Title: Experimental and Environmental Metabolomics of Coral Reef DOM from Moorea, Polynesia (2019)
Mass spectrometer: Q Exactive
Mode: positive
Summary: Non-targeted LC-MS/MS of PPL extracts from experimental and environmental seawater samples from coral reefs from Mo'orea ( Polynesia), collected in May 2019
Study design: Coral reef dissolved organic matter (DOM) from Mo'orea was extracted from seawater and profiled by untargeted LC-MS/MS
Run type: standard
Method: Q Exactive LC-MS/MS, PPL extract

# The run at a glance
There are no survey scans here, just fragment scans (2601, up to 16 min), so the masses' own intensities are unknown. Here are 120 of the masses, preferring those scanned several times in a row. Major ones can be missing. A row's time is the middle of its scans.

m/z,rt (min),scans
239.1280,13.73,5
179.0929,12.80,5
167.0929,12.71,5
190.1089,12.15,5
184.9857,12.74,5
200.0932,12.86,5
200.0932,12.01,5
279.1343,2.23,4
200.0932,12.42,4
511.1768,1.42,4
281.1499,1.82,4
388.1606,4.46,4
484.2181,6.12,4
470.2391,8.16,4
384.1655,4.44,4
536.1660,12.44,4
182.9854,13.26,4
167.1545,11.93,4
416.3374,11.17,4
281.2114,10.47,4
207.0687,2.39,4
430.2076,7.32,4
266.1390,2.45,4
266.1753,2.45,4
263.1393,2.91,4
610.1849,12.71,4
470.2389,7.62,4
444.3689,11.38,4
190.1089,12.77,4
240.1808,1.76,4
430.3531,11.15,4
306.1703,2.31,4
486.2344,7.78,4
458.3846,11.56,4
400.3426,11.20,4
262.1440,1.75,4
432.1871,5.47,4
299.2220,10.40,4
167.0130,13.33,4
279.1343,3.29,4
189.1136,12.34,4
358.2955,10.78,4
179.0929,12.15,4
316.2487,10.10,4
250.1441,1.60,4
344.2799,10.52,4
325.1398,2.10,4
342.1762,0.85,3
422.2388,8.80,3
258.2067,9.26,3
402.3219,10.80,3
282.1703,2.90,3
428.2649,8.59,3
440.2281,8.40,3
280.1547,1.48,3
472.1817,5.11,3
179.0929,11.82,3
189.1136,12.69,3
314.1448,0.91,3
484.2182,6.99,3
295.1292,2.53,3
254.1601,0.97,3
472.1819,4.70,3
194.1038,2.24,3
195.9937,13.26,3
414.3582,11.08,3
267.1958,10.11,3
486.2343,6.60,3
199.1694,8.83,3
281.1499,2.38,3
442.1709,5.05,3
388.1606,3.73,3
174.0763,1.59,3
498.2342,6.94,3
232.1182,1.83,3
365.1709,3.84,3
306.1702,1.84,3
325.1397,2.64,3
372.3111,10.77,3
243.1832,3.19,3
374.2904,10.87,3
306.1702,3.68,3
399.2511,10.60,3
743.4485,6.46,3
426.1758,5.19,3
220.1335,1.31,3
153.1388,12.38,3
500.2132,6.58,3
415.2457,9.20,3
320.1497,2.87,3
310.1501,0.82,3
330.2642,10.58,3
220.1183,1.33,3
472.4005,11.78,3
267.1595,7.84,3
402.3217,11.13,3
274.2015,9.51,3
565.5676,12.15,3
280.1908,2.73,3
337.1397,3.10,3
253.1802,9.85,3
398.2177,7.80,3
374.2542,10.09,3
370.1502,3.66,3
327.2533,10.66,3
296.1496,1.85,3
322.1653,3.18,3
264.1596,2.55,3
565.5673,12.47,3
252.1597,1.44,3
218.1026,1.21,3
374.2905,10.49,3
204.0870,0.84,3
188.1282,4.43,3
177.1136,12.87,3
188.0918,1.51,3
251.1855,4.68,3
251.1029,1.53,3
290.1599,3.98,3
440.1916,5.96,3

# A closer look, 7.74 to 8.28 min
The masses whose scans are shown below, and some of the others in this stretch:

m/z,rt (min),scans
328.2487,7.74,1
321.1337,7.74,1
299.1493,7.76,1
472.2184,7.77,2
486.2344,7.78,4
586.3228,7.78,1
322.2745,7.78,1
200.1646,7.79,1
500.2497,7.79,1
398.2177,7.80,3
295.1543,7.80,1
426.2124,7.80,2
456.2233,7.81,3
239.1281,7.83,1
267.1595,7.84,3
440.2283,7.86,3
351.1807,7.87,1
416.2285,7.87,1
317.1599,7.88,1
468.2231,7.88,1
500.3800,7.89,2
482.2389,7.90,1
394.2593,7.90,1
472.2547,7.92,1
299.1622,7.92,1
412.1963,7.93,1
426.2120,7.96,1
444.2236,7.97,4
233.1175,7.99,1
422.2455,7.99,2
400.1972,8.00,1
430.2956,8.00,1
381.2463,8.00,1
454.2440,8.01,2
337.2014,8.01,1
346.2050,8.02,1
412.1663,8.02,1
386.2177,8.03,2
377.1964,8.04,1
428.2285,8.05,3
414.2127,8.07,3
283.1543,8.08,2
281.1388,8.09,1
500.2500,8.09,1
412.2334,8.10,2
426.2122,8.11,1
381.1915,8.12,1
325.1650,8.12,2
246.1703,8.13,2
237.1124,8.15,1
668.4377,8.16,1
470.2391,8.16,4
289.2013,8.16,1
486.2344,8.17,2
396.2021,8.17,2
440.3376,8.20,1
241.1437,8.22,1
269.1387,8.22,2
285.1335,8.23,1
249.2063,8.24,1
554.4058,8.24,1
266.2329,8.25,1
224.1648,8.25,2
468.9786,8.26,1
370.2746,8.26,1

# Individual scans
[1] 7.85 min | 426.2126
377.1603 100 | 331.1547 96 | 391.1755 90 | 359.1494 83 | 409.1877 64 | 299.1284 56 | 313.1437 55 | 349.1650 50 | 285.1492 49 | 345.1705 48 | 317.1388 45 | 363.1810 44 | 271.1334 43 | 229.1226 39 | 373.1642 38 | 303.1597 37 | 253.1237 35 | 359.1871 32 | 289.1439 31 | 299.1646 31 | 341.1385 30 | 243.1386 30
C21H32NO8+; most likely C21H28O8 as [M+NH4]+. No structure assigned.
Peaks: 229.1226 = C15H17O2+; 243.1386 = C16H19O2+; 285.1492 = C18H21O3+; 289.1439 = C17H21O4+; 299.1284 = C18H19O4+; 299.1646 = C19H23O3+; 303.1597 = C18H23O4+; 313.1437 = C19H21O4+; 317.1388 = C18H21O5+; 331.1547 = C19H23O5+; 341.1385 = C20H21O5+; 345.1705 = C20H25O5+; 349.1650 = C19H25O6+; 359.1494 = C20H23O6+; 363.1810 = C20H27O6+; 373.1642 = C21H25O6+; 377.1603 = C20H25O7+; 391.1755 = C21H27O7+

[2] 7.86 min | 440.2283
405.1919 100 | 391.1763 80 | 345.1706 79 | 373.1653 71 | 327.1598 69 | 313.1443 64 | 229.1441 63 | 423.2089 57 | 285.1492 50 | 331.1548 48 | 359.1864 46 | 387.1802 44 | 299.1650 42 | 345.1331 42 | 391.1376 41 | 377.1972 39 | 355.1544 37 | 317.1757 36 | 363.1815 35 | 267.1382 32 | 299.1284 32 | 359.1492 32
C22H34NO8+; most likely C22H30O8 as [M+NH4]+. No structure assigned.
Peaks: 229.1441 = C12H21O4+; 299.1650 = C19H23O3+; 313.1443 = C19H21O4+; 317.1757 = C19H25O4+; 327.1598 = C20H23O4+; 331.1548 = C19H23O5+; 345.1331 = C19H21O6+; 345.1706 = C20H25O5+; 355.1544 = C21H23O5+; 359.1492 = C20H23O6+; 359.1864 = C21H27O5+; 363.1815 = C20H27O6+; 373.1653 = C21H25O6+; 377.1972 = C21H29O6+; 387.1802 = C22H27O6+; 391.1763 = C21H27O7+; 405.1919 = C22H29O7+

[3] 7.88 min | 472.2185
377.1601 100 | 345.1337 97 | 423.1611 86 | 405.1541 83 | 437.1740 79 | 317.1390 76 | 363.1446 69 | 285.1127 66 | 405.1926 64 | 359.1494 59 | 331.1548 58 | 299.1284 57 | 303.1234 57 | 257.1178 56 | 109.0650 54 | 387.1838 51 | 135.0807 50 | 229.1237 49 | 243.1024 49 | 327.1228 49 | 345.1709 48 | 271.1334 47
C22H34NO10+; most likely C22H30O10 as [M+NH4]+. No structure assigned.
Peaks: 109.0650 = C7H9O+; 135.0807 = C9H11O+; 243.1024 = C15H15O3+; 257.1178 = C16H17O3+; 327.1228 = C19H19O5+; 331.1548 = C19H23O5+; 345.1337 = C19H21O6+; 345.1709 = C20H25O5+; 359.1494 = C20H23O6+; 363.1446 = C19H23O7+; 377.1601 = C20H25O7+; 405.1541 = C21H25O8+

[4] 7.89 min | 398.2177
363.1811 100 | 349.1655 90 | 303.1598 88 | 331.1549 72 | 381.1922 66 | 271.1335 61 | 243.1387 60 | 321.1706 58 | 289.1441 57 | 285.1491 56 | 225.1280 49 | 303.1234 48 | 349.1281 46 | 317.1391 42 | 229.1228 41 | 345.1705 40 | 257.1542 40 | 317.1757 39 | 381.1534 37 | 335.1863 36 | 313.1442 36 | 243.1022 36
C20H32NO7+; most likely C20H28O7 as [M+NH4]+. No structure assigned.
Peaks: 257.1542 = C17H21O2+; 271.1335 = C17H19O3+; 285.1491 = C18H21O3+; 289.1441 = C17H21O4+; 303.1234 = C17H19O5+; 303.1598 = C18H23O4+; 313.1442 = C19H21O4+; 317.1391 = C18H21O5+; 317.1757 = C19H25O4+; 321.1706 = C18H25O5+; 331.1549 = C19H23O5+; 335.1863 = C19H27O5+; 345.1705 = C20H25O5+; 349.1655 = C19H25O6+; 363.1811 = C20H27O6+; 381.1922 = C20H29O7+

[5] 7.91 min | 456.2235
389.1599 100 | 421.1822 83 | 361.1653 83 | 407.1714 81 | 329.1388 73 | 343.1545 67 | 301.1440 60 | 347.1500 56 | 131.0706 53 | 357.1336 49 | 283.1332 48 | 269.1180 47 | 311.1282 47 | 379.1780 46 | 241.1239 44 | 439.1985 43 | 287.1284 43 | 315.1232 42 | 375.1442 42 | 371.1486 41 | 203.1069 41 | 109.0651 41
The ion is C22H34NO9+.
Peaks: 109.0651 = C7H9O+; 131.0706 = C6H11O3+; 203.1069 = C13H15O2+; 311.1282 = C19H19O4+; 329.1388 = C19H21O5+; 343.1545 = C20H23O5+; 347.1500 = C19H23O6+; 357.1336 = C20H21O6+; 361.1653 = C20H25O6+; 371.1486 = C21H23O6+; 375.1442 = C20H23O7+; 389.1599 = C21H25O7+; 407.1714 = C21H27O8+

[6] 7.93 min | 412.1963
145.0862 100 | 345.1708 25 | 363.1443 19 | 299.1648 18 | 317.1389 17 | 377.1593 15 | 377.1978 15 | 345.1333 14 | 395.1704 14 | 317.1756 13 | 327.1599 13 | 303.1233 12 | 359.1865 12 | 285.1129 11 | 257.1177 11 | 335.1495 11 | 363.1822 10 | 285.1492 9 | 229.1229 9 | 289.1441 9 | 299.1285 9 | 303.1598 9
C20H30NO8+; most likely C20H26O8 as [M+NH4]+. No structure assigned.
Peaks: 145.0862 = C7H13O3+; 229.1229 = C15H17O2+; 285.1129 = C17H17O4+; 285.1492 = C18H21O3+; 289.1441 = C17H21O4+; 299.1285 = C18H19O4+; 299.1648 = C19H23O3+; 303.1233 = C17H19O5+; 303.1598 = C18H23O4+; 317.1389 = C18H21O5+; 317.1756 = C19H25O4+; 335.1495 = C18H23O6+; 345.1333 = C19H21O6+; 363.1443 = C19H23O7+; 377.1593 = C20H25O7+; 395.1704 = C20H27O8+

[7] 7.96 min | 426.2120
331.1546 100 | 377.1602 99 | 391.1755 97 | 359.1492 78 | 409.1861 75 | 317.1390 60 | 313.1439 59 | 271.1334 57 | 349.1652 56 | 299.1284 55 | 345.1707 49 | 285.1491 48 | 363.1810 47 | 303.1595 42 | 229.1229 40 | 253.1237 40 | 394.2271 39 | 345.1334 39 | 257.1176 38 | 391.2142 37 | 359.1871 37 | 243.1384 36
C21H32NO8+; most likely C21H28O8 as [M+NH4]+. No structure assigned.
Peaks: 229.1229 = C15H17O2+; 243.1384 = C16H19O2+; 285.1491 = C18H21O3+; 299.1284 = C18H19O4+; 303.1595 = C18H23O4+; 313.1439 = C19H21O4+; 317.1390 = C18H21O5+; 331.1546 = C19H23O5+; 345.1334 = C19H21O6+; 345.1707 = C20H25O5+; 349.1652 = C19H25O6+; 359.1492 = C20H23O6+; 363.1810 = C20H27O6+; 377.1602 = C20H25O7+; 391.1755 = C21H27O7+; 409.1861 = C21H29O8+

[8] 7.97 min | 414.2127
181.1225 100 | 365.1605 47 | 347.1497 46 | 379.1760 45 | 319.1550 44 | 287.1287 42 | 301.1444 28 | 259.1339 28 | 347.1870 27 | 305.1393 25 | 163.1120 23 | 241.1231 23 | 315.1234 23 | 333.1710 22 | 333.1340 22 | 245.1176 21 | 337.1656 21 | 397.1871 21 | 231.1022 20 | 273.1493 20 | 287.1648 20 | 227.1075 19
C20H32NO8+; most likely C20H28O8 as [M+NH4]+. No structure assigned.
Peaks: 163.1120 = C11H15O+; 181.1225 = C11H17O2+; 227.1075 = C15H15O2+; 273.1493 = C17H21O3+; 287.1287 = C17H19O4+; 287.1648 = C18H23O3+; 301.1444 = C18H21O4+; 305.1393 = C17H21O5+; 315.1234 = C18H19O5+; 319.1550 = C18H23O5+; 333.1340 = C18H21O6+; 333.1710 = C19H25O5+; 337.1656 = C18H25O6+; 347.1497 = C19H23O6+; 365.1605 = C19H25O7+; 379.1760 = C20H27O7+; 397.1871 = C20H29O8+

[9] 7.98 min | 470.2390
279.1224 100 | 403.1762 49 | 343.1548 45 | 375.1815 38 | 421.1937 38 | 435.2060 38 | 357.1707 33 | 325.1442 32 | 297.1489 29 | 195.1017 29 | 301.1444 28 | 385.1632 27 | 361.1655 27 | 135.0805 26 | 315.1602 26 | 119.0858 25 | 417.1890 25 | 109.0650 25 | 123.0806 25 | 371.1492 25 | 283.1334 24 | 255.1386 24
C23H36NO9+; most likely C23H32O9 as [M+NH4]+. No structure assigned.
Peaks: 109.0650 = C7H9O+; 119.0858 = C9H11+; 123.0806 = C8H11O+; 135.0805 = C9H11O+; 195.1017 = C11H15O3+; 255.1386 = C17H19O2+; 279.1224 = C15H19O5+; 325.1442 = C20H21O4+; 343.1548 = C20H23O5+; 357.1707 = C21H25O5+; 361.1655 = C20H25O6+; 371.1492 = C21H23O6+; 375.1815 = C21H27O6+; 403.1762 = C22H27O7+

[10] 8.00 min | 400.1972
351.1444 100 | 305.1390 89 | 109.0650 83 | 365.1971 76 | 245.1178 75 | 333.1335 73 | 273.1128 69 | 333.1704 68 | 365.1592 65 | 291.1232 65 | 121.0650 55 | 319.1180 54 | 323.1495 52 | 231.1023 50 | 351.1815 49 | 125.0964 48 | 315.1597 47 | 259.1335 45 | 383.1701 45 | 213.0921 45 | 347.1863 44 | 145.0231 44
The ion is C19H30NO8+.
Peaks: 109.0650 = C7H9O+; 121.0650 = C8H9O+; 125.0964 = C8H13O+; 213.0921 = C14H13O2+; 259.1335 = C16H19O3+; 273.1128 = C16H17O4+; 291.1232 = C16H19O5+; 305.1390 = C17H21O5+; 319.1180 = C17H19O6+; 323.1495 = C17H23O6+; 333.1335 = C18H21O6+; 351.1444 = C18H23O7+; 365.1592 = C19H25O7+; 383.1701 = C19H27O8+

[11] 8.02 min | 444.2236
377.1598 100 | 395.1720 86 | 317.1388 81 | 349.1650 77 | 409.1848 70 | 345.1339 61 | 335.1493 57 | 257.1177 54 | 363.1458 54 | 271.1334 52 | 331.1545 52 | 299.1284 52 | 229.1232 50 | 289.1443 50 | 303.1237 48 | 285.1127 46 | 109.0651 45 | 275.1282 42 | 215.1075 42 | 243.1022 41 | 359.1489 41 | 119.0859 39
C21H34NO9+; most likely C21H30O9 as [M+NH4]+. No structure assigned.
Peaks: 109.0651 = C7H9O+; 119.0859 = C9H11+; 215.1075 = C14H15O2+; 229.1232 = C15H17O2+; 243.1022 = C15H15O3+; 299.1284 = C18H19O4+; 317.1388 = C18H21O5+; 331.1545 = C19H23O5+; 335.1493 = C18H23O6+; 345.1339 = C19H21O6+; 349.1650 = C19H25O6+; 359.1489 = C20H23O6+; 377.1598 = C20H25O7+

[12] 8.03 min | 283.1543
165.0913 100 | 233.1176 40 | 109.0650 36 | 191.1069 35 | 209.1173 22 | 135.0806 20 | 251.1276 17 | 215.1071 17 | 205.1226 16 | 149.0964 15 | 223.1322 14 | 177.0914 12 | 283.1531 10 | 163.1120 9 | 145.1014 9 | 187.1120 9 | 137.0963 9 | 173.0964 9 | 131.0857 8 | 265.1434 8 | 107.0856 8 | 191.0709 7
The ion is C15H23O5+.
Peaks: 107.0856 = C8H11+; 109.0650 = C7H9O+; 131.0857 = C10H11+; 135.0806 = C9H11O+; 137.0963 = C9H13O+; 145.1014 = C11H13+; 149.0964 = C10H13O+; 163.1120 = C11H15O+; 165.0913 = C10H13O2+; 173.0964 = C12H13O+; 177.0914 = C11H13O2+; 187.1120 = C13H15O+; 191.1069 = C12H15O2+; 205.1226 = C13H17O2+; 209.1173 = C12H17O3+; 215.1071 = C14H15O2+; 223.1322 = C13H19O3+; 233.1176 = C14H17O3+; 251.1276 = C14H19O4+; 265.1434 = C15H21O4+; 283.1531 = precursor

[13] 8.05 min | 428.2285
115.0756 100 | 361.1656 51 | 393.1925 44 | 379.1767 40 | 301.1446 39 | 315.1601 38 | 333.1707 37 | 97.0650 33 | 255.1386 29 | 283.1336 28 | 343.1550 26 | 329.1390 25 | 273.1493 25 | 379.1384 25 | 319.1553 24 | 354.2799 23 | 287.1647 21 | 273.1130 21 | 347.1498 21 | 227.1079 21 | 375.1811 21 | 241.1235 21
C21H34NO8+; most likely C21H30O8 as [M+NH4]+. No structure assigned.
Peaks: 97.0650 = C6H9O+; 115.0756 = C6H11O2+; 227.1079 = C15H15O2+; 283.1336 = C18H19O3+; 287.1647 = C18H23O3+; 301.1446 = C18H21O4+; 315.1601 = C19H23O4+; 319.1553 = C18H23O5+; 329.1390 = C19H21O5+; 333.1707 = C19H25O5+; 343.1550 = C20H23O5+; 347.1498 = C19H23O6+; 361.1656 = C20H25O6+; 375.1811 = C21H27O6+; 379.1767 = C20H27O7+; 393.1925 = C21H29O7+

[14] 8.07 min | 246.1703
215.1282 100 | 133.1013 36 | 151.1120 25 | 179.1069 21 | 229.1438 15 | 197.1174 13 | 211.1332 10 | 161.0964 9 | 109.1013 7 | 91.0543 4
The ion is C12H24NO4+.
Peaks: 91.0543 = C7H7+; 109.1013 = C8H13+; 133.1013 = C10H13+; 151.1120 = C10H15O+; 161.0964 = C11H13O+; 179.1069 = C11H15O2+; 197.1174 = C11H17O3+; 211.1332 = C12H19O3+; 215.1282 = C11H19O4+; 229.1438 = C12H21O4+

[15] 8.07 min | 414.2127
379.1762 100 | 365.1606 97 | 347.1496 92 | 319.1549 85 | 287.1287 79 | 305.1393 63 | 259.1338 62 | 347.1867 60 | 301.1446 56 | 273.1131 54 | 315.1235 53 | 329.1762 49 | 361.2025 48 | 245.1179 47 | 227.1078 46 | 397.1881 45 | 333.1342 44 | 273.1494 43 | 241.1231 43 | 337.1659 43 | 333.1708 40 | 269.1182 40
The ion is C20H32NO8+.
Peaks: 227.1078 = C15H15O2+; 269.1182 = C17H17O3+; 273.1494 = C17H21O3+; 287.1287 = C17H19O4+; 301.1446 = C18H21O4+; 305.1393 = C17H21O5+; 315.1235 = C18H19O5+; 319.1549 = C18H23O5+; 333.1342 = C18H21O6+; 333.1708 = C19H25O5+; 337.1659 = C18H25O6+; 347.1496 = C19H23O6+; 365.1606 = C19H25O7+; 379.1762 = C20H27O7+

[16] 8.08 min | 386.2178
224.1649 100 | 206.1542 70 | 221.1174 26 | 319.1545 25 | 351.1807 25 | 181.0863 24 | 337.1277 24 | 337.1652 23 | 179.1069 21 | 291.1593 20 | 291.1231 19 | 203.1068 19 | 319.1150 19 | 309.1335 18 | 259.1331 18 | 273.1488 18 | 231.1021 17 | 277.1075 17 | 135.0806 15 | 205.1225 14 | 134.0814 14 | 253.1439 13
The ion is C19H32NO7+.
Peaks: 135.0806 = C9H11O+; 179.1069 = C11H15O2+; 181.0863 = C10H13O3+; 203.1068 = C13H15O2+; 205.1225 = C13H17O2+; 206.1542 = C13H20NO+; 221.1174 = C13H17O3+; 224.1649 = C13H22NO2+; 253.1439 = C14H21O4+; 259.1331 = C16H19O3+; 273.1488 = C17H21O3+; 291.1231 = C16H19O5+; 291.1593 = C17H23O4+; 309.1335 = C16H21O6+; 319.1545 = C18H23O5+; 337.1652 = C18H25O6+; 351.1807 = C19H27O6+

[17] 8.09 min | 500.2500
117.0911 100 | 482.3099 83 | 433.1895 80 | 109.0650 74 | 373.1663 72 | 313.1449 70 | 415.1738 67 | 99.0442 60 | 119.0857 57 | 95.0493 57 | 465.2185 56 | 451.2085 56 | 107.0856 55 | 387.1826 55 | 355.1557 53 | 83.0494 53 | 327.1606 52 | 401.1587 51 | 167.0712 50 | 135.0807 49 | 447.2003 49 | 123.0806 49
C24H38NO10+; most likely C24H34O10 as [M+NH4]+. No structure assigned.
Peaks: 83.0494 = C5H7O+; 95.0493 = C6H7O+; 99.0442 = C5H7O2+; 107.0856 = C8H11+; 109.0650 = C7H9O+; 117.0911 = C6H13O2+; 119.0857 = C9H11+; 123.0806 = C8H11O+; 135.0807 = C9H11O+; 167.0712 = C9H11O3+; 373.1663 = C21H25O6+

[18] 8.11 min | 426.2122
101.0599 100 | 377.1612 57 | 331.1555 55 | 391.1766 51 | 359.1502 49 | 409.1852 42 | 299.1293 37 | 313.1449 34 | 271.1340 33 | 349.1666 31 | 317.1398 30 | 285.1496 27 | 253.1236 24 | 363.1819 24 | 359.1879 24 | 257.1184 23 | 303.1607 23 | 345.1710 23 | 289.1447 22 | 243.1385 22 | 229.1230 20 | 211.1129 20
C21H32NO8+; most likely C21H28O8 as [M+NH4]+. No structure assigned.
Peaks: 101.0599 = C5H9O2+; 211.1129 = C15H15O+; 229.1230 = C15H17O2+; 243.1385 = C16H19O2+; 285.1496 = C18H21O3+; 289.1447 = C17H21O4+; 313.1449 = C19H21O4+; 317.1398 = C18H21O5+; 331.1555 = C19H23O5+; 345.1710 = C20H25O5+; 359.1502 = C20H23O6+; 377.1612 = C20H25O7+; 391.1766 = C21H27O7+; 409.1852 = C21H29O8+

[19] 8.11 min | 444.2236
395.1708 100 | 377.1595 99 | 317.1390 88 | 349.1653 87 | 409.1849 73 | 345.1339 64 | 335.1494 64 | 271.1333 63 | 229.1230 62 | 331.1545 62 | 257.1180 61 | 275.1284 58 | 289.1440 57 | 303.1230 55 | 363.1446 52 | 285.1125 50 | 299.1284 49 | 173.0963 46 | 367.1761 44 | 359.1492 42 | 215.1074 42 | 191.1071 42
C21H34NO9+; most likely C21H30O9 as [M+NH4]+. No structure assigned.
Peaks: 173.0963 = C12H13O+; 191.1071 = C12H15O2+; 215.1074 = C14H15O2+; 229.1230 = C15H17O2+; 299.1284 = C18H19O4+; 317.1390 = C18H21O5+; 331.1545 = C19H23O5+; 335.1494 = C18H23O6+; 345.1339 = C19H21O6+; 349.1653 = C19H25O6+; 359.1492 = C20H23O6+; 363.1446 = C19H23O7+; 367.1761 = C19H27O7+; 377.1595 = C20H25O7+; 395.1708 = C20H27O8+

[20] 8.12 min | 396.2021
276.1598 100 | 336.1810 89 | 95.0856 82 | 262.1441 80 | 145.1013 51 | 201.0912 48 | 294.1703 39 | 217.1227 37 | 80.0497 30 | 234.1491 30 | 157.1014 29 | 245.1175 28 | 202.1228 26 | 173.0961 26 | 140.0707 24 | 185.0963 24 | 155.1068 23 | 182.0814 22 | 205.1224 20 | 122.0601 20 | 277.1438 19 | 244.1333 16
The ion is C20H30NO7+. Likely class: Carboxylic acids and derivatives.
Peaks: 80.0497 = C5H6N+; 95.0856 = C7H11+; 122.0601 = C7H8NO+; 140.0707 = C7H10NO2+; 145.1013 = C11H13+; 155.1068 = C9H15O2+; 157.1014 = C12H13+; 173.0961 = C12H13O+; 182.0814 = C9H12NO3+; 185.0963 = C13H13O+; 201.0912 = C13H13O2+; 202.1228 = C13H16NO+; 205.1224 = C13H17O2+; 217.1227 = C14H17O2+; 234.1491 = C14H20NO2+; 244.1333 = C15H18NO2+; 245.1175 = C15H17O3+; 262.1441 = C15H20NO3+; 276.1598 = C16H22NO3+; 277.1438 = C16H21O4+; 294.1703 = C16H24NO4+; 336.1810 = C18H26NO5+

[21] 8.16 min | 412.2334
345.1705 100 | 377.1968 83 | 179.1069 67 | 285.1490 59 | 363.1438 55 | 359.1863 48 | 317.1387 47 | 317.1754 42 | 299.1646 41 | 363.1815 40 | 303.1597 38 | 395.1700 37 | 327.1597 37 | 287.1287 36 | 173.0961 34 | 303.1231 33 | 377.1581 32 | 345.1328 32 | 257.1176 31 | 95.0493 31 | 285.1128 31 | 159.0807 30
C21H34NO7+; most likely C21H30O7 as [M+NH4]+. No structure assigned.
Peaks: 95.0493 = C6H7O+; 159.0807 = C11H11O+; 173.0961 = C12H13O+; 179.1069 = C11H15O2+; 285.1490 = C18H21O3+; 299.1646 = C19H23O3+; 303.1597 = C18H23O4+; 317.1387 = C18H21O5+; 317.1754 = C19H25O4+; 327.1597 = C20H23O4+; 345.1705 = C20H25O5+; 359.1863 = C21H27O5+; 363.1815 = C20H27O6+; 377.1968 = C21H29O6+

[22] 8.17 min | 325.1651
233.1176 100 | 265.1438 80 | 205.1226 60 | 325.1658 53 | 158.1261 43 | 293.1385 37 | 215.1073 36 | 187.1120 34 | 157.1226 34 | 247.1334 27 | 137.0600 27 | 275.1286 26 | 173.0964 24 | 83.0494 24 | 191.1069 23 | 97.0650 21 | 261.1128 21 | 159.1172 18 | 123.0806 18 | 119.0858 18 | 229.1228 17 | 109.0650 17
C17H25O6+; most likely C17H24O6 as [M+H]+. No structure assigned.
Peaks: 83.0494 = C5H7O+; 97.0650 = C6H9O+; 109.0650 = C7H9O+; 119.0858 = C9H11+; 123.0806 = C8H11O+; 137.0600 = C8H9O2+; 157.1226 = C9H17O2+; 159.1172 = C12H15+; 173.0964 = C12H13O+; 187.1120 = C13H15O+; 191.1069 = C12H15O2+; 205.1226 = C13H17O2+; 215.1073 = C14H15O2+; 229.1228 = C15H17O2+; 233.1176 = C14H17O3+; 247.1334 = C15H19O3+; 261.1128 = C15H17O4+; 265.1438 = C15H21O4+; 275.1286 = C16H19O4+; 293.1385 = C16H21O5+; 325.1658 = precursor

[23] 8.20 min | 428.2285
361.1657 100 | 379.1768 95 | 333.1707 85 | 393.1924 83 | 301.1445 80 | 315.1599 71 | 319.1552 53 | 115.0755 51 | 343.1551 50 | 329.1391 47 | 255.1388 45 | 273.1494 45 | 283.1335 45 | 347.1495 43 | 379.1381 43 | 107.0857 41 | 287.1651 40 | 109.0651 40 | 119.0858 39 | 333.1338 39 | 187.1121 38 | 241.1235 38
C21H34NO8+; most likely C21H30O8 as [M+NH4]+. No structure assigned.
Peaks: 107.0857 = C8H11+; 109.0651 = C7H9O+; 115.0755 = C6H11O2+; 119.0858 = C9H11+; 187.1121 = C13H15O+; 283.1335 = C18H19O3+; 287.1651 = C18H23O3+; 301.1445 = C18H21O4+; 315.1599 = C19H23O4+; 319.1552 = C18H23O5+; 329.1391 = C19H21O5+; 333.1338 = C18H21O6+; 333.1707 = C19H25O5+; 343.1551 = C20H23O5+; 347.1495 = C19H23O6+; 361.1657 = C20H25O6+; 379.1768 = C20H27O7+; 393.1924 = C21H29O7+

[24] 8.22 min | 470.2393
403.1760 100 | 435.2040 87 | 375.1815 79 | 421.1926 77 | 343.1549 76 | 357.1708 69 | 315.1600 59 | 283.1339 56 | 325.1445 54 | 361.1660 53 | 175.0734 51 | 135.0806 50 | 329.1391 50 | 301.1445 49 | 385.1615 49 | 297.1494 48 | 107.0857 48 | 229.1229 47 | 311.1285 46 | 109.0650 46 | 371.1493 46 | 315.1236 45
The ion is C23H36NO9+.
Peaks: 107.0857 = C8H11+; 109.0650 = C7H9O+; 135.0806 = C9H11O+; 229.1229 = C15H17O2+; 325.1445 = C20H21O4+; 343.1549 = C20H23O5+; 357.1708 = C21H25O5+; 361.1660 = C20H25O6+; 371.1493 = C21H23O6+; 375.1815 = C21H27O6+; 403.1760 = C22H27O7+

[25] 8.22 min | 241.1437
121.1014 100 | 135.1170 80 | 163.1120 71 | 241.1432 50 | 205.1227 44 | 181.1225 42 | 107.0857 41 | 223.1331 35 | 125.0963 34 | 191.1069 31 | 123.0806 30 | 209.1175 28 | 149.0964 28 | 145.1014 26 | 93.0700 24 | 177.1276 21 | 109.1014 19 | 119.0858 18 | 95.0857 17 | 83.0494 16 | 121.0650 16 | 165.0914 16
C13H21O4+; most likely C13H20O4 as [M+H]+. No structure assigned.
Peaks: 83.0494 = C5H7O+; 93.0700 = C7H9+; 95.0857 = C7H11+; 107.0857 = C8H11+; 109.1014 = C8H13+; 119.0858 = C9H11+; 121.0650 = C8H9O+; 121.1014 = C9H13+; 123.0806 = C8H11O+; 125.0963 = C8H13O+; 135.1170 = C10H15+; 145.1014 = C11H13+; 149.0964 = C10H13O+; 163.1120 = C11H15O+; 165.0914 = C10H13O2+; 177.1276 = C12H17O+; 181.1225 = C11H17O2+; 191.1069 = C12H15O2+; 205.1227 = C13H17O2+; 209.1175 = C12H17O3+; 223.1331 = C13H19O3+; 241.1432 = precursor

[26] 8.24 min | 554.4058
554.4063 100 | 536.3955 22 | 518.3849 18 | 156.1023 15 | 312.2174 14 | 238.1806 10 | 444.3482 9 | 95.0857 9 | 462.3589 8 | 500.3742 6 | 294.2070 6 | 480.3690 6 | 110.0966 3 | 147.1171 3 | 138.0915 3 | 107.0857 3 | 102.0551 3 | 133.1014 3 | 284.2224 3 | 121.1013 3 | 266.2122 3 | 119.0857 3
The ion is C31H56NO7+.
Peaks: 95.0857 = C7H11+; 102.0551 = C4H8NO2+; 107.0857 = C8H11+; 110.0966 = C7H12N+; 119.0857 = C9H11+; 121.1013 = C9H13+; 133.1014 = C10H13+; 138.0915 = C8H12NO+; 147.1171 = C11H15+; 156.1023 = C8H14NO2+; 238.1806 = C14H24NO2+; 266.2122 = C16H28NO2+; 284.2224 = C16H30NO3+; 294.2070 = C17H28NO3+; 312.2174 = C17H30NO4+; 444.3482 = C28H46NO3+; 462.3589 = C28H48NO4+; 480.3690 = C28H50NO5+; 500.3742 = C31H50NO4+; 518.3849 = C31H52NO5+; 536.3955 = C31H54NO6+; 554.4063 = precursor

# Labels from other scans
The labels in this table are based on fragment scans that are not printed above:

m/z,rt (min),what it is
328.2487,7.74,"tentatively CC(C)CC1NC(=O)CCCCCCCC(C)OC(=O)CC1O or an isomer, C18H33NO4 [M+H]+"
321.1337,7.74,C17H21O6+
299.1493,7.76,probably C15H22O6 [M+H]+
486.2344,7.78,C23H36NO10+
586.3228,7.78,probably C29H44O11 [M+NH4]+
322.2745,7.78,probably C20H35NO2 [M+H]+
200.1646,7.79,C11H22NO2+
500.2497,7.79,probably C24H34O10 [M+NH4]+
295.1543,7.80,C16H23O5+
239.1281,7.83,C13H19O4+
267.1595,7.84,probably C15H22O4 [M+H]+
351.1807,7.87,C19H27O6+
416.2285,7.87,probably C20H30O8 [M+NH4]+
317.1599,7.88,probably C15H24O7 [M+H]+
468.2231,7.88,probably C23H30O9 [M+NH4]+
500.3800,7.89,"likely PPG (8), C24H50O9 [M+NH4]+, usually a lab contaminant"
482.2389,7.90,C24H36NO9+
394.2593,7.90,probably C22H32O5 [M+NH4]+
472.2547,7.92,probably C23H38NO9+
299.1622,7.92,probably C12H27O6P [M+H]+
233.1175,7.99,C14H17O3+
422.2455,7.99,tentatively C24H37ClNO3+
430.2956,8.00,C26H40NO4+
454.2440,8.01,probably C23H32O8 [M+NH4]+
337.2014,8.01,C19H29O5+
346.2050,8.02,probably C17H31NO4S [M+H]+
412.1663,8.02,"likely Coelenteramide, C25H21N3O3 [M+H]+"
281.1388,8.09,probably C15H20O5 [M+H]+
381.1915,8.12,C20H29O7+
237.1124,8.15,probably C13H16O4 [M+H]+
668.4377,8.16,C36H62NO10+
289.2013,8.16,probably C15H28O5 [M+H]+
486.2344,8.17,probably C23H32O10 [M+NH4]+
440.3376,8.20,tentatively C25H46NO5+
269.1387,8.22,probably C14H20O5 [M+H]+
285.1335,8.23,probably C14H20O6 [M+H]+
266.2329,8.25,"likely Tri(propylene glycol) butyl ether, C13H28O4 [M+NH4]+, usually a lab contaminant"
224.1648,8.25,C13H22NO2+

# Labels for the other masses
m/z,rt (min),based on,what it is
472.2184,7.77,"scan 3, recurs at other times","probably C22H30O10 [M+NH4]+ (perhaps background, or a peak's tail)"
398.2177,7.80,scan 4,probably C20H28O7 [M+NH4]+
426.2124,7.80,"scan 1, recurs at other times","probably C21H28O8 [M+NH4]+ (perhaps background, or a peak's tail)"
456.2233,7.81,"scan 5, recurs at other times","C22H34NO9+ (perhaps background, or a peak's tail)"
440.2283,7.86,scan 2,probably C22H30O8 [M+NH4]+
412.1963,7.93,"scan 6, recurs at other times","probably C20H26O8 [M+NH4]+ (perhaps background, or a peak's tail)"
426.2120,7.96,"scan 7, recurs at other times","probably C21H28O8 [M+NH4]+ (perhaps background, or a peak's tail)"
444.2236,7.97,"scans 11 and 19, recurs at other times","probably C21H30O9 [M+NH4]+ (perhaps background, or a peak's tail)"
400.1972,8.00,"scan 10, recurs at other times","C19H30NO8+ (perhaps background, or a peak's tail)"
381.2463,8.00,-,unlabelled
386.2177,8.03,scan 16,C19H32NO7+
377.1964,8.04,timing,probably [M+H-H2O]+ of the molecule that gives 412.2334 (C21H30O7)
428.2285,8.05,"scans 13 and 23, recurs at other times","probably C21H30O8 [M+NH4]+ (perhaps background, or a peak's tail)"
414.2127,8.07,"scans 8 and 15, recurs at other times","probably C20H28O8 [M+NH4]+ (perhaps background, or a peak's tail)"
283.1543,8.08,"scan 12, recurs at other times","C15H23O5+ (perhaps background, or a peak's tail)"
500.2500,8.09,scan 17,probably C24H34O10 [M+NH4]+
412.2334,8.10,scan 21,probably C21H30O7 [M+NH4]+
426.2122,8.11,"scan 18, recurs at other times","probably C21H28O8 [M+NH4]+ (perhaps background, or a peak's tail)"
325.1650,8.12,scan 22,probably C17H24O6 [M+H]+
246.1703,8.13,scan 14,C12H24NO4+
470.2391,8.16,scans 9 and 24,probably C23H32O9 [M+NH4]+
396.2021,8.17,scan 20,C20H30NO7+
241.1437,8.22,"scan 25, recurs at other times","probably C13H20O4 [M+H]+ (perhaps background, or a peak's tail)"
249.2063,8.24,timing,"probably [M+H]+ of the molecule that gives 266.2329 (likely Tri(propylene glycol) butyl ether), usually a lab contaminant"
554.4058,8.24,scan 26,C31H56NO7+
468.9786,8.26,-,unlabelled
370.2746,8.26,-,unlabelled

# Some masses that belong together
- At 8.10 min, 2 masses probably come from one molecule, C21H30O7: 412.2334 [M+NH4]+ and 377.1964 [M+H-H2O]+.
- At 8.25 min, 2 masses probably come from one molecule, likely Tri(propylene glycol) butyl ether (C13H28O4), usually a lab contaminant: 266.2329 [M+NH4]+ and 249.2063 [M+H]+.